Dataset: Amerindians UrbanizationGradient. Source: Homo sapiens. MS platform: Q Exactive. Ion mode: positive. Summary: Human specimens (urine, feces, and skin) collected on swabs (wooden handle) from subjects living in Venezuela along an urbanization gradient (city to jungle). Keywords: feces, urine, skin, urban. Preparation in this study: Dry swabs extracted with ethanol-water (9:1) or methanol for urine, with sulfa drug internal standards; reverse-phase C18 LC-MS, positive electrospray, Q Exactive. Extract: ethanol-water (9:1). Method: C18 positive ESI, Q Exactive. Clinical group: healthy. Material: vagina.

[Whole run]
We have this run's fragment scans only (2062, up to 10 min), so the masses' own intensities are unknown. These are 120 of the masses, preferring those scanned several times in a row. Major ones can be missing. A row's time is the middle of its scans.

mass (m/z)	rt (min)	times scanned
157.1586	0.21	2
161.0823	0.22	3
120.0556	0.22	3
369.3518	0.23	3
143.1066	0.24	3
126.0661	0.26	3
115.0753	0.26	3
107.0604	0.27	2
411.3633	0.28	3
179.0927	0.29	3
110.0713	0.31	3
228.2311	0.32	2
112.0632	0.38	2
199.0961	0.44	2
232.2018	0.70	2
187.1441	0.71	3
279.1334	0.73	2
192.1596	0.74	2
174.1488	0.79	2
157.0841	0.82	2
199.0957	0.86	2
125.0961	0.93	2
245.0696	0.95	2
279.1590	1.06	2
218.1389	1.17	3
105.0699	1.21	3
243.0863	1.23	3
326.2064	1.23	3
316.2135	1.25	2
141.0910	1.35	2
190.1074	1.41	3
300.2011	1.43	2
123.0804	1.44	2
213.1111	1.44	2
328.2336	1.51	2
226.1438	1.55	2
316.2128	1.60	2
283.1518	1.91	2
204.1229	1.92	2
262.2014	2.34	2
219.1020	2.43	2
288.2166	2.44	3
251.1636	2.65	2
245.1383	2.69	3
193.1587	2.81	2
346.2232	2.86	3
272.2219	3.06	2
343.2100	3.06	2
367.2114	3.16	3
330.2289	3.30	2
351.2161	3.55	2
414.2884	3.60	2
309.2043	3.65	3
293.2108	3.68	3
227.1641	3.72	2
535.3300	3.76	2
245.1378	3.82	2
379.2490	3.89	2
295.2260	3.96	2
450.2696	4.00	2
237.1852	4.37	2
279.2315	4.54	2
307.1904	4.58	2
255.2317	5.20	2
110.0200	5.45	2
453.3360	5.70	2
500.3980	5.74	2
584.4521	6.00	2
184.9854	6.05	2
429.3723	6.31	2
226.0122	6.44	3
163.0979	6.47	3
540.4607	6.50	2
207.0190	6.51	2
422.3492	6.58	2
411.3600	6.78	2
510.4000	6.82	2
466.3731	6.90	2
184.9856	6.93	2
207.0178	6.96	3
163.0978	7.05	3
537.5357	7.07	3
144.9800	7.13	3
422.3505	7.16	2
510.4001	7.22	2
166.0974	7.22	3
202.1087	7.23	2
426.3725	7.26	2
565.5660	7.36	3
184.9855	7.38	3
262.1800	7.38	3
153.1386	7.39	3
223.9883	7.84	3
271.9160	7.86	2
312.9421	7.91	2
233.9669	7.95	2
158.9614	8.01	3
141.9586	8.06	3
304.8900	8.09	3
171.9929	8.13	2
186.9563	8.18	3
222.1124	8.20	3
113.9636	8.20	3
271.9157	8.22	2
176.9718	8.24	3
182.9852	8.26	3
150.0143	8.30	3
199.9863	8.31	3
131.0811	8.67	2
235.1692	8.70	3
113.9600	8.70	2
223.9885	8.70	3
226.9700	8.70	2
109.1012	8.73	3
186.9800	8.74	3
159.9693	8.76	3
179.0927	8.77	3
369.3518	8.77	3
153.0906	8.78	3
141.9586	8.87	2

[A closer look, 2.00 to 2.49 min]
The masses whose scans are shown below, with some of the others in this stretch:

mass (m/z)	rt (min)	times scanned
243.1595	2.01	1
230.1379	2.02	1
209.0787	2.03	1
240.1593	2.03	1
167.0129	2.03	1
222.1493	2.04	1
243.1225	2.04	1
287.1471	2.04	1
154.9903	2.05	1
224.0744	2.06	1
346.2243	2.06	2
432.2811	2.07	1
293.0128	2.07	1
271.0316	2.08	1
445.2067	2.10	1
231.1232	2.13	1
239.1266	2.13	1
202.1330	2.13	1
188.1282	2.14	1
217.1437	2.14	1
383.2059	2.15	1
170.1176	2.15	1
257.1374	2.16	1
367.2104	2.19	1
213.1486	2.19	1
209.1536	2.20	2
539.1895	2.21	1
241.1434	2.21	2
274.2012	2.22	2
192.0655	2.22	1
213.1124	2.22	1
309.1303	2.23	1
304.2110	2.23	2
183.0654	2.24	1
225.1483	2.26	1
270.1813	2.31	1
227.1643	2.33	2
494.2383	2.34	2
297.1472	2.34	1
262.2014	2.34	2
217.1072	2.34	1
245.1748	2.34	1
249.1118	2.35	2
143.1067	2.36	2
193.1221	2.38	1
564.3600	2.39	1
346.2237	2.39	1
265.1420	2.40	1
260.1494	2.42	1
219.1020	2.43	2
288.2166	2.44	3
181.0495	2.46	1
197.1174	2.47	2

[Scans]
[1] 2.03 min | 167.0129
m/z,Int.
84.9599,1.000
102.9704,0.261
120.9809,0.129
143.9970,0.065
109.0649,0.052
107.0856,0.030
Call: Reads as inorganic or metal-containing ion. Confidence 0.80.

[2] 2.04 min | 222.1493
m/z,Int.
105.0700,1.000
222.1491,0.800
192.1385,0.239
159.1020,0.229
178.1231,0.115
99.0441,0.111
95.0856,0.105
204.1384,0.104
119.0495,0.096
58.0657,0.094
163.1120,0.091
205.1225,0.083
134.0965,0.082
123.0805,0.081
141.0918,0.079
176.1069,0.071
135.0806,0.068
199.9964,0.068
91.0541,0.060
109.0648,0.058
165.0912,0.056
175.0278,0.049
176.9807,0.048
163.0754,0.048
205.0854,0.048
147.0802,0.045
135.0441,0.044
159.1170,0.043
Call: The ion is C13H20NO2+. Confidence 0.99.
Annotated peaks: 91.0541 C7H7+; 95.0856 C7H11+; 99.0441 C5H7O2+; 105.0700 C8H9+; 109.0648 C7H9O+; 119.0495 C8H7O+; 123.0805 C8H11O+ (C5H9NO lost); 135.0441 C8H7O2+ (C5H13N lost); 135.0806 C9H11O+ (C4H9NO lost); 141.0918 C8H13O2+ (C5H7N lost); 147.0802 C10H11O+ (C3H9NO lost); 159.1170 C12H15+ (CH5NO2 lost); 163.0754 C10H11O2+ (C3H9N lost); 163.1120 C11H15O+ (C2H5NO lost); 165.0912 C10H13O2+ (C3H7N lost); 176.1069 C11H14NO+ (C2H6O lost); 178.1231 C11H16NO+ (C2H4O lost); 192.1385 C12H18NO+ (CH2O lost); 204.1384 C13H18NO+ (H2O lost); 205.1225 C13H17O2+ (NH3 lost); 222.1491 precursor

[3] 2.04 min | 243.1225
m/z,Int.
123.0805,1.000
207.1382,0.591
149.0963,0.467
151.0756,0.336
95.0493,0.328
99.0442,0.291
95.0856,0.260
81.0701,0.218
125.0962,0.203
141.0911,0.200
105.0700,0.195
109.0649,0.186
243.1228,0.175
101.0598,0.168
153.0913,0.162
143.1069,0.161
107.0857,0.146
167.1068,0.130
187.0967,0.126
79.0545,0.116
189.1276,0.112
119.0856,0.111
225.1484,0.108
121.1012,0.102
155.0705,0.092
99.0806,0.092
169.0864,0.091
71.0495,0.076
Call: Ion C12H19O5+, likely [M+H]+ of C12H18O5; structure open. Confidence 0.87.
Annotated peaks: 71.0495 C4H7O+; 79.0545 C6H7+; 81.0701 C6H9+; 95.0493 C6H7O+; 95.0856 C7H11+; 99.0442 C5H7O2+; 99.0806 C6H11O+; 101.0598 C5H9O2+; 105.0700 C8H9+; 107.0857 C8H11+; 109.0649 C7H9O+; 119.0856 C9H11+; 123.0805 C8H11O+; 125.0962 C8H13O+; 141.0911 C8H13O2+; 143.1069 C8H15O2+; 149.0963 C10H13O+ (C2H6O4 lost); 151.0756 C9H11O2+ (C3H8O3 lost); 153.0913 C9H13O2+ (C3H6O3 lost); 155.0705 C8H11O3+ (C4H8O2 lost); 167.1068 C10H15O2+ (C2H4O3 lost); 169.0864 C9H13O3+ (C3H6O2 lost); 187.0967 C9H15O4+ (C3H4O lost); 243.1228 precursor

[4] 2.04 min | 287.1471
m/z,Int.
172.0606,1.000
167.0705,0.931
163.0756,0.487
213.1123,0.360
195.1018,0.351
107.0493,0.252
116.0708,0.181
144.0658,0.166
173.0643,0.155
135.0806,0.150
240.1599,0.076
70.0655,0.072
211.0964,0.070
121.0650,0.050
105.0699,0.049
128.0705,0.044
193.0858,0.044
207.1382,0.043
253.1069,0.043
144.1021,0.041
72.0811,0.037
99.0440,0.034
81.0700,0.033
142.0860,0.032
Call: Ion C14H23O6+, likely [M+H]+ of C14H22O6; structure open. Confidence 0.80.
Annotated peaks: 105.0699 C8H9+; 107.0493 C7H7O+; 121.0650 C8H9O+; 135.0806 C9H11O+; 167.0705 C9H11O3+; 193.0858 C11H13O3+; 195.1018 C11H15O3+ (C3H8O3 lost); 207.1382 C13H19O2+ (CH4O4 lost); 211.0964 C11H15O4+ (C3H8O2 lost); 213.1123 C11H17O4+ (C3H6O2 lost); 253.1069 C13H17O5+
Candidates for C14H22O6 [M+H]+, with the chance of each: COc1cc(CCCO)cc(OC)c1OC(CO)CO (0.29); not listed (0.71)

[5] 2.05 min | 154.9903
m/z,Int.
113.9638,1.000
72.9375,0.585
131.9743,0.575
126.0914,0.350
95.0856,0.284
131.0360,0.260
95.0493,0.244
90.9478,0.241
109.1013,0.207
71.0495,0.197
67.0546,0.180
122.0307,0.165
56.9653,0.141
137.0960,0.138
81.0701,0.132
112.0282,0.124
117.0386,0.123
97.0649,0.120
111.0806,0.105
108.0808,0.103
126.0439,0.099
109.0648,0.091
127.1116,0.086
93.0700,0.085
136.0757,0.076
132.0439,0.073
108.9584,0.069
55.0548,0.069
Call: Probably not a sample metabolite as such: iron adduct ion, FeC4H7N2O+. A better scan would help confirm this. Confidence 0.93.

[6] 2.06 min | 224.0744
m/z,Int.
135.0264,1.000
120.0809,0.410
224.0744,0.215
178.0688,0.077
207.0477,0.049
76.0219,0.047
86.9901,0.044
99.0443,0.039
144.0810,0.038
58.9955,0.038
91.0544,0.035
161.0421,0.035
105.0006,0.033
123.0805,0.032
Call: Tentatively 2-benzyl-1,3-thiazolidine-4-carboxylic acid, O=C(O)C1CSC(Cc2ccccc2)N1 (C11H13NO2S, [M+H]+). Confidence 0.67. Likely class: Carboxylic acids and derivatives.
Annotated peaks: 76.0219 C2H6NS+; 86.9901 C3H3OS+; 120.0809 C8H10N+; 135.0264 C8H7S+ (C3H7NO2 lost); 178.0688 C10H12NS+ (CH2O2 lost); 207.0477 C11H11O2S+ (NH3 lost); 224.0744 precursor
Candidates for C11H13NO2S [M+H]+, with the chance of each: 2-benzyl-1,3-thiazolidine-4-carboxylic acid, O=C(O)C1CSC(Cc2ccccc2)N1 (0.67); 2-(4-methylphenyl)-1,3-thiazolidine-4-carboxylic acid, Cc1ccc(C2NC(C(=O)O)CS2)cc1 (0.04); not listed (0.29)

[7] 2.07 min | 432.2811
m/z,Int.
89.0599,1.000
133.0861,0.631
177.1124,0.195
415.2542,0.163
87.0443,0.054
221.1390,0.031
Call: [M+NH4]+ of C18H38O10, probably Nonaethylene glycol, OCCOCCOCCOCCOCCOCCOCCOCCOCCO. Confidence 0.88.
Annotated peaks: 87.0443 C4H7O2+; 89.0599 C4H9O2+; 133.0861 C6H13O3+; 177.1124 C8H17O4+; 415.2542 C18H39O10+ (NH3 lost)
Candidates for C18H38O10 [M+NH4]+, with the chance of each: Nonaethylene glycol, OCCOCCOCCOCCOCCOCCOCCOCCOCCO (0.88); not listed (0.12)

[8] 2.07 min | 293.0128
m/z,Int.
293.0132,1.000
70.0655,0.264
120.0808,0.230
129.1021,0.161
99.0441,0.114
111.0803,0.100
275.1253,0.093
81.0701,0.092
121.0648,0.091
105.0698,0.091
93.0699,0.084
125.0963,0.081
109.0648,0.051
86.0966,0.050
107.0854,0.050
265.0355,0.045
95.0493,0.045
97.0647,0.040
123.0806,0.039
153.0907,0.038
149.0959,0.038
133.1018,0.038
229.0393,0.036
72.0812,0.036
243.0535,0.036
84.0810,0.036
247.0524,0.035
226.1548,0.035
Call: [M+Na]+ of C9H10N4O2S2, probably sulfamethizole, Cc1nnc(NS(=O)(=O)c2ccc(N)cc2)s1. This ion alone may not settle the call. Confidence 0.80.
Annotated peaks: 70.0655 C4H8N+; 81.0701 C6H9+; 93.0699 C7H9+; 95.0493 C6H7O+; 97.0647 C6H9O+; 99.0441 C5H7O2+; 109.0648 C7H9O+; 120.0808 C8H10N+; 293.0132 precursor

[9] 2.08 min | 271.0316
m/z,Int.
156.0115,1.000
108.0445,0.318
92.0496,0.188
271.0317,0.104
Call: Elutes with scan 8, and together they fit one molecule, C9H10N4O2S2, as [M+Na]+ there and [M+H]+ here. Level 2: sulfamethizole | C9H10N4O2S2 | [M+H]+ | Cc1nnc(NS(=O)(=O)c2ccc(N)cc2)s1.
Annotated peaks: 92.0496 C6H6N+; 108.0445 C6H6NO+; 156.0115 C6H6NO2S+; 271.0317 precursor

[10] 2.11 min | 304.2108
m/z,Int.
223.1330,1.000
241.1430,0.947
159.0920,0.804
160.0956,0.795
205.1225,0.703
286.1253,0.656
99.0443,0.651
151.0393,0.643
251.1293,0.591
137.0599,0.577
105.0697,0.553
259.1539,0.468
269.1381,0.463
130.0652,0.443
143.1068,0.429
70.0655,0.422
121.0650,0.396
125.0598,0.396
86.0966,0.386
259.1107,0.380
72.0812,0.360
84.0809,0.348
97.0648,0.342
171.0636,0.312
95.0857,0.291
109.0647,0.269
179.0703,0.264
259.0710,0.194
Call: A weak lead: CAR 8:0;O, C15H29NO5, [M+H]+. A better scan would help confirm this. Confidence 0.56.
Annotated peaks: 70.0655 C4H8N+; 72.0812 C4H10N+; 84.0809 C5H10N+; 86.0966 C5H12N+; 95.0857 C7H11+; 97.0648 C6H9O+; 99.0443 C5H7O2+; 105.0697 C8H9+; 109.0647 C7H9O+; 121.0650 C8H9O+; 125.0598 C7H9O2+; 130.0652 C9H8N+; 137.0599 C8H9O2+; 143.1068 C8H15O2+; 151.0393 C8H7O3+; 205.1225 C13H17O2+; 223.1330 C13H19O3+; 241.1430 C13H21O4+; 259.1539 C13H23O5+ (C2H7N lost)

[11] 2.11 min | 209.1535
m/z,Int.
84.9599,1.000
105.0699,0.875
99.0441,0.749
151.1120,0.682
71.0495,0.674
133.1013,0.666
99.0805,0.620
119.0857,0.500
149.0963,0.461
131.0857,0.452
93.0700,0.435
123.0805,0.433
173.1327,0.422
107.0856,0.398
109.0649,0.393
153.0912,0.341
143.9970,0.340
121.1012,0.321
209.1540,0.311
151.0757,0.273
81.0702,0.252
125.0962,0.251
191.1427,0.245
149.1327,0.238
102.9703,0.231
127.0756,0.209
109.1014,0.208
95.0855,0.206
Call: Ion C13H21O2+, likely [M+H]+ of C13H20O2; structure open. Confidence 0.79.
Annotated peaks: 71.0495 C4H7O+; 81.0702 C6H9+; 93.0700 C7H9+; 95.0855 C7H11+; 99.0441 C5H7O2+; 99.0805 C6H11O+; 105.0699 C8H9+; 107.0856 C8H11+; 109.0649 C7H9O+; 109.1014 C8H13+; 119.0857 C9H11+ (C4H10O2 lost); 123.0805 C8H11O+ (C5H10O lost); 125.0962 C8H13O+ (C5H8O lost); 127.0756 C7H11O2+ (C6H10 lost); 131.0857 C10H11+; 133.1013 C10H13+ (C3H8O2 lost); 149.0963 C10H13O+ (C3H8O lost); 149.1327 C11H17+ (C2H4O2 lost); 151.0757 C9H11O2+ (C4H10 lost); 151.1120 C10H15O+ (C3H6O lost); 153.0912 C9H13O2+ (C4H8 lost); 173.1327 C13H17+ (2 H2O lost); 191.1427 C13H19O+ (H2O lost); 209.1540 precursor
Candidates for C13H20O2 [M+H]+, with the chance of each: CC(=O)C=CC12OC1(C)CCCC2(C)C (0.10); CC(=O)C=CC1C(C)=CC(O)CC1(C)C (0.06); not listed (0.84)

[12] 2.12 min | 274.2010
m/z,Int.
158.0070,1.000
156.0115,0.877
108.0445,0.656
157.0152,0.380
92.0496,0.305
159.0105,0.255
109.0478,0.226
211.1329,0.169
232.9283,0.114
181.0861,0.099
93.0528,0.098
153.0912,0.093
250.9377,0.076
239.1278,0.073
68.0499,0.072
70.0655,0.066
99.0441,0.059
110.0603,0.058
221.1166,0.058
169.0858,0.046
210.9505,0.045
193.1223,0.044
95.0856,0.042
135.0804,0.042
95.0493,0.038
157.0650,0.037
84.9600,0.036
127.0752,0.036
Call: Best ion formula, uncertain: C14H28NO4+. A better scan would help confirm this. Much of the strong signal is not assigned to this ion.

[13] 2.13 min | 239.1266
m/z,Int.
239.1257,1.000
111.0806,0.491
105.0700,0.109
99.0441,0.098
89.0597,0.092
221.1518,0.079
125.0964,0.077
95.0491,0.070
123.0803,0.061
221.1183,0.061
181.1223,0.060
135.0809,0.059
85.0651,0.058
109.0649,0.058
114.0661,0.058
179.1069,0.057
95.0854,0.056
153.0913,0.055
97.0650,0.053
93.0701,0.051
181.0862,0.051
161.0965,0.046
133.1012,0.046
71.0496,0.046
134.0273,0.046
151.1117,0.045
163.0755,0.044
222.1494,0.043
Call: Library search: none. Ranked ion formulas (unconfirmed): C13H19O4+, score 0.84. If right, neutral C13H18O4, [M+H]+. Assuming C13H19O4+: fragments: 221.1183 C13H17O3+, 181.1223 C11H17O2+, 181.0862 C10H13O3+, 179.1069 C11H15O2+, 163.0755 C10H11O2+, 161.0965 C11H13O+, 153.0913 C9H13O2+, 151.1117 C10H15O+, 135.0809 C9H11O+, 133.1012 C10H13+, 125.0964 C8H13O+, 123.0803 C8H11O+, 111.0806 C7H11O+, 109.0649 C7H9O+, 105.0700 C8H9+, 99.0441 C5H7O2+, 97.0650 C6H9O+, 95.0854 C7H11+, 95.0491 C6H7O+, 93.0701 C7H9+, 89.0597 C4H9O2+, 85.0651 C5H9O+, 71.0496 C4H7O+.

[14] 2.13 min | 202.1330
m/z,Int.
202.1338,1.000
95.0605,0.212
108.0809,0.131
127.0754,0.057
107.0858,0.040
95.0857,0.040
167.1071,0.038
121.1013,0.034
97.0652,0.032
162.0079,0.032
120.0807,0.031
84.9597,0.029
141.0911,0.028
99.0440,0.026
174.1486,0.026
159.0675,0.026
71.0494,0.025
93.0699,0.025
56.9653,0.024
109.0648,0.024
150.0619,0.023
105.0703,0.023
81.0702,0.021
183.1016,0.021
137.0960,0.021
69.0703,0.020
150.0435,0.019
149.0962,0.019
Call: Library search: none. No formula scored well. Fragments with one fitting formula: 120.0807 C8H10N+, 108.0809 C7H10N+, 107.0858 C8H11+, 105.0703 C8H9+, 95.0857 C7H11+, 95.0605 C5H7N2+, 93.0699 C7H9+, 81.0702 C6H9+, 69.0703 C5H9+.

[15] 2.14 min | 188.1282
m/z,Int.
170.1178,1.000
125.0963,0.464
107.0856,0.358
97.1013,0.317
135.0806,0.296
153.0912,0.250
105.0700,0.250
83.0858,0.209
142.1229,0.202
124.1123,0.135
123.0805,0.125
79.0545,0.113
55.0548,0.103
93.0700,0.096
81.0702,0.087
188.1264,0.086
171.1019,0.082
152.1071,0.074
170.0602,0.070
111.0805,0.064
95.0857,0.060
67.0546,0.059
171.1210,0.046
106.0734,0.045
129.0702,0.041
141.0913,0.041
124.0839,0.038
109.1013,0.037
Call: Tentatively 9-amino-9-oxononanoic acid, NC(=O)CCCCCCCC(=O)O (C9H17NO3, [M+H]+). Confidence 0.51. Likely class: Fatty Acyls.
Annotated peaks: 55.0548 C4H7+; 67.0546 C5H7+; 79.0545 C6H7+; 81.0702 C6H9+; 83.0858 C6H11+; 93.0700 C7H9+; 95.0857 C7H11+ (C2H7NO3 lost); 97.1013 C7H13+ (C2H5NO3 lost); 105.0700 C8H9+; 107.0856 C8H11+; 111.0805 C7H11O+ (C2H7NO2 lost); 123.0805 C8H11O+; 124.1123 C8H14N+ (CH2O2 + H2O lost); 125.0963 C8H13O+ (CH5NO2 lost); 135.0806 C9H11O+ (2 H2O + NH3 lost); 141.0913 C8H13O2+ (CH5NO lost); 142.1229 C8H16NO+ (CH2O2 lost); 152.1071 C9H14NO+ (2 H2O lost); 153.0912 C9H13O2+ (H2O + NH3 lost); 170.1178 C9H16NO2+ (H2O lost); 171.1019 C9H15O3+ (NH3 lost); 188.1264 precursor
Candidates for C9H17NO3 [M+H]+, with the chance of each: 9-amino-9-oxononanoic acid, NC(=O)CCCCCCCC(=O)O (0.51); 8-amino-7-oxononanoic acid, CC(N)C(=O)CCCCCC(=O)O (0.07); 8-amino-2-methyl-8-oxooctanoic acid, CC(CCCCCC(N)=O)C(=O)O (0.05); not listed (0.37)

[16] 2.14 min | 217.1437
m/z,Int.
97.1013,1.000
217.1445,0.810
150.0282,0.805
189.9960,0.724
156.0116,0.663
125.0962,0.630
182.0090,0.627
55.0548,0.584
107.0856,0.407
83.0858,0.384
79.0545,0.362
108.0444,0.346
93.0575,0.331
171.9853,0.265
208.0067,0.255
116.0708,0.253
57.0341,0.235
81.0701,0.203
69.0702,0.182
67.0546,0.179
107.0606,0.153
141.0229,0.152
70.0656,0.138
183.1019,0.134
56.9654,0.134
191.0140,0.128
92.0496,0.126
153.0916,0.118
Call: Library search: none. No formula scored well. Fragments with one fitting formula: 107.0606 C6H7N2+, 97.1013 C7H13+, 92.0496 C6H6N+, 83.0858 C6H11+, 81.0701 C6H9+, 70.0656 C4H8N+, 69.0702 C5H9+, 67.0546 C5H7+, 57.0341 C3H5O+, 55.0548 C4H7+.

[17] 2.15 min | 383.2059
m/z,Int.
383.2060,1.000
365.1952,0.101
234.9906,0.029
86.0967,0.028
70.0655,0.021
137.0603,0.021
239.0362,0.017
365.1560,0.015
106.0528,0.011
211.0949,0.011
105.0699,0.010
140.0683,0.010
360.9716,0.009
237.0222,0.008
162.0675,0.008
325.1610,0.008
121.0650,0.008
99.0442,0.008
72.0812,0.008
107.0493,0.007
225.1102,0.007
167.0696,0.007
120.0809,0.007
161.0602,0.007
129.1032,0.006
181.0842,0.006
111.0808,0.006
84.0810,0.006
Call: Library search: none. No formula scored well. Losses from the precursor: H2O to 365.1952. Fragments with one fitting formula: 129.1032 C6H13N2O+, 120.0809 C8H10N+, 111.0808 C7H11O+, 105.0699 C8H9+, 86.0967 C5H12N+, 84.0810 C5H10N+, 72.0812 C4H10N+, 70.0655 C4H8N+. Possible markers: 86.0967 (leucine or isoleucine immonium), 70.0655 (proline immonium).

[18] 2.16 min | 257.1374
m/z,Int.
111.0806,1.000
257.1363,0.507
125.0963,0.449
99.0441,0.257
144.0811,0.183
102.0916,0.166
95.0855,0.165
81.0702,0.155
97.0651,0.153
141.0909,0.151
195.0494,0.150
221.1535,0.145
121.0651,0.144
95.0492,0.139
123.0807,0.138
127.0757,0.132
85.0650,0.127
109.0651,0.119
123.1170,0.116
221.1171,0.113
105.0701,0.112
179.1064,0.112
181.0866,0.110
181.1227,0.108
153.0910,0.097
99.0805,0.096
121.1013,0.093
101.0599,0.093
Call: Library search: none. No formula scored well. Losses from the precursor: 2 H2O to 221.1171, C5H8O4 to 125.0963, C6H10O4 to 111.0806, C6H10O5 to 95.0855. Fragments with one fitting formula: 144.0811 C10H10N+, 127.0757 C7H11O2+, 123.1170 C9H15+, 123.0807 C8H11O+, 121.0651 C8H9O+, 109.0651 C7H9O+, 105.0701 C8H9+, 102.0916 C5H12NO+, 97.0651 C6H9O+, 95.0855 C7H11+, 85.0650 C5H9O+, 81.0702 C6H9+.

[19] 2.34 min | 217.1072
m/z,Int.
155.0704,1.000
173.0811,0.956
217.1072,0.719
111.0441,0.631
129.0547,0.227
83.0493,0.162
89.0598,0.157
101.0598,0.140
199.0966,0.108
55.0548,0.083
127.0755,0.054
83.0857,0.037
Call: Tentatively Lactone G (AA-DEG), O=C1CCCCC(=O)OCCOCCO1 (C10H16O5, [M+H]+). Confidence 0.62.
Annotated peaks: 55.0548 C4H7+; 83.0493 C5H7O+; 89.0598 C4H9O2+; 101.0598 C5H9O2+; 111.0441 C6H7O2+; 127.0755 C7H11O2+ (C3H6O3 lost); 129.0547 C6H9O3+ (C4H8O2 lost); 155.0704 C8H11O3+ (C2H6O2 lost); 173.0811 C8H13O4+ (C2H4O lost); 199.0966 C10H15O4+ (H2O lost); 217.1072 precursor
Candidates for C10H16O5 [M+H]+, with the chance of each: Lactone G (AA-DEG), O=C1CCCCC(=O)OCCOCCO1 (0.62); not listed (0.38)

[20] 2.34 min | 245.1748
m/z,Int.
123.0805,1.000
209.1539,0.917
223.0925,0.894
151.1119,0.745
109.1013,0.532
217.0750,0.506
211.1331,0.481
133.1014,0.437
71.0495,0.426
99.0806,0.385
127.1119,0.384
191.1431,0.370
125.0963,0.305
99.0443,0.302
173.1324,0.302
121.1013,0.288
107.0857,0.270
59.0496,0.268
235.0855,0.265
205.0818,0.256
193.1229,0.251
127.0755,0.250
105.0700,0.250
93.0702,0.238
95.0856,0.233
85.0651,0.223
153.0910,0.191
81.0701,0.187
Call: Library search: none. No formula scored well. Losses from the precursor: 2 H2O to 209.1539, 3 H2O to 191.1431. Fragments with one fitting formula: 109.1013 C8H13+, 99.0443 C5H7O2+, 95.0856 C7H11+, 85.0651 C5H9O+, 81.0701 C6H9+, 71.0495 C4H7O+, 59.0496 C3H7O+.

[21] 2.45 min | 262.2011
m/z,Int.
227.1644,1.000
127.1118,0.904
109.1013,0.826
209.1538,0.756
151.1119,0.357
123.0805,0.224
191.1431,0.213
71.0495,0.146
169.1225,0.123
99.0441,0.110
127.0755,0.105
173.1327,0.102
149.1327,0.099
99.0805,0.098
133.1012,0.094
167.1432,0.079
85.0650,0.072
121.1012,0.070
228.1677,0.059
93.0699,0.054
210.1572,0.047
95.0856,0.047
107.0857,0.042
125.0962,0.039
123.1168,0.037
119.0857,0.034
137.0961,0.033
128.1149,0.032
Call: Ion C13H28NO4+, likely [M+NH4]+ of C13H24O4; structure open. Confidence 0.99.
Annotated peaks: 71.0495 C4H7O+; 85.0650 C5H9O+; 93.0699 C7H9+; 95.0856 C7H11+; 99.0441 C5H7O2+; 99.0805 C6H11O+; 107.0857 C8H11+; 109.1013 C8H13+; 123.0805 C8H11O+; 127.0755 C7H11O2+; 127.1118 C8H15O+; 133.1012 C10H13+; 149.1327 C11H17+; 151.1119 C10H15O+; 167.1432 C11H19O+; 169.1225 C10H17O2+; 173.1327 C13H17+; 191.1431 C13H19O+; 209.1538 C13H21O2+ (2 H2O + NH3 lost); 227.1644 C13H23O3+ (H2O + NH3 lost)
Candidates for C13H24O4 [M+NH4]+, with the chance of each: CC(=O)CCC(O)C1(C)CCC(C(C)(C)O)O1 (0.11); not listed (0.89)

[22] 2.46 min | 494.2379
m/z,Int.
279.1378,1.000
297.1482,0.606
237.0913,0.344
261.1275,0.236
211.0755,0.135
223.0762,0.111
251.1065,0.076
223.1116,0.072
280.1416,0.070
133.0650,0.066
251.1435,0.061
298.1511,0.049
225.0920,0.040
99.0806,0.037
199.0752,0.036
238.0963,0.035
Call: The ion is C25H36NO9+. Confidence 1.00.
Annotated peaks: 133.0650 C9H9O+; 211.0755 C14H11O2+; 223.0762 C15H11O2+; 223.1116 C16H15O+; 237.0913 C16H13O2+; 251.1065 C17H15O2+; 251.1435 C18H19O+; 261.1275 C19H17O+; 297.1482 C19H21O3+

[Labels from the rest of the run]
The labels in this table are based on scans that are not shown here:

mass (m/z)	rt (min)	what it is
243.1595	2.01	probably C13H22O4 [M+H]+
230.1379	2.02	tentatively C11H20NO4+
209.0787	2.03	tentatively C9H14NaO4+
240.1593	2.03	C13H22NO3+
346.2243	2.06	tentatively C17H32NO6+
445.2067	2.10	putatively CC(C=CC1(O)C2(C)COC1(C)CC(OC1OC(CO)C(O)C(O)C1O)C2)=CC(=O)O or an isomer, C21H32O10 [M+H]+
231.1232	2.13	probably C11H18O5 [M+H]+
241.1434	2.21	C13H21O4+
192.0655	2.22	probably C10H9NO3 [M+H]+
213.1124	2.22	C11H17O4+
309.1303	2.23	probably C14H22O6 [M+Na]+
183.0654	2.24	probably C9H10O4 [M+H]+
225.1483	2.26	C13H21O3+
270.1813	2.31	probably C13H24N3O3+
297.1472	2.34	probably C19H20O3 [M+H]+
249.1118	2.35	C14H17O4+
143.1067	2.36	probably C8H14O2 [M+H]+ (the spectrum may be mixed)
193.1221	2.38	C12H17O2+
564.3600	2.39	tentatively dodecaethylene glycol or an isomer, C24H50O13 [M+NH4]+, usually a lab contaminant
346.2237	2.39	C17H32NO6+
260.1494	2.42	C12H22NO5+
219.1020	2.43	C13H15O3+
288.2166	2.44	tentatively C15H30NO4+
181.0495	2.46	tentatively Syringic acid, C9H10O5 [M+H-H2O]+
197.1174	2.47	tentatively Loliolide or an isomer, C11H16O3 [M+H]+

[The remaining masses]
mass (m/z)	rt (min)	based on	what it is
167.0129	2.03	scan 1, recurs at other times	probably an inorganic or metal-containing ion (perhaps background, or a peak's tail)
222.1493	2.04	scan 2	C13H20NO2+
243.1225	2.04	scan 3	probably C12H18O5 [M+H]+
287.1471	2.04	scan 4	probably C14H22O6 [M+H]+
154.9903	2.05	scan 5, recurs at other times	probably an iron adduct ion (perhaps background, or a peak's tail)
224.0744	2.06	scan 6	tentatively 2-benzyl-1,3-thiazolidine-4-carboxylic acid, C11H13NO2S [M+H]+
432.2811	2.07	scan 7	likely Nonaethylene glycol, C18H38O10 [M+NH4]+, usually a lab contaminant
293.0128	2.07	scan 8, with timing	probably [M+Na]+ of the molecule that gives 271.0316 (putatively sulfamethizole), often an added standard
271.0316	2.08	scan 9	putatively sulfamethizole, C9H10N4O2S2 [M+H]+, often an added standard
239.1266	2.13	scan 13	not assigned
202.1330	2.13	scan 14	not assigned
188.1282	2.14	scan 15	tentatively 9-amino-9-oxononanoic acid, C9H17NO3 [M+H]+
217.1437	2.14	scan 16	not assigned
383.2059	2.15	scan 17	not assigned
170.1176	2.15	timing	probably [M+H-H2O]+ of the molecule that gives 188.1282 (tentatively 9-amino-9-oxononanoic acid)
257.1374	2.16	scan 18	not assigned
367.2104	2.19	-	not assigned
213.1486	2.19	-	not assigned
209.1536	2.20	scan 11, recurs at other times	probably C13H20O2 [M+H]+ (perhaps background, or a peak's tail)
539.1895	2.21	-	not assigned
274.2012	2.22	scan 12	tentatively C14H28NO4+ (the spectrum may be mixed)
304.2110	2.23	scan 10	tentatively CAR 8:0;O, C15H29NO5 [M+H]+
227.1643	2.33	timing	probably [M+H-H2O]+ of the molecule that gives 262.2014 (C13H24O4)
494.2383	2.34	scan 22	C25H36NO9+
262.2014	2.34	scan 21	probably C13H24O4 [M+NH4]+
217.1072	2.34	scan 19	tentatively Lactone G (AA-DEG), C10H16O5 [M+H]+, usually a lab contaminant
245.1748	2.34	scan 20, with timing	probably [M+H]+ of the molecule that gives 262.2014 (C13H24O4)
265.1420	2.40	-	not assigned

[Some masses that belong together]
- At 2.08 min, 2 masses probably come from one molecule, putatively sulfamethizole (C9H10N4O2S2), often an added standard: 271.0316 [M+H]+ and 293.0128 [M+Na]+.
- At 2.14 min, 2 masses probably come from one molecule, tentatively 9-amino-9-oxononanoic acid (C9H17NO3): 188.1282 [M+H]+ and 170.1176 [M+H-H2O]+.
- At 2.34 min, 3 masses probably come from one molecule, C13H24O4: 262.2014 [M+NH4]+, 245.1748 [M+H]+ and 227.1643 [M+H-H2O]+.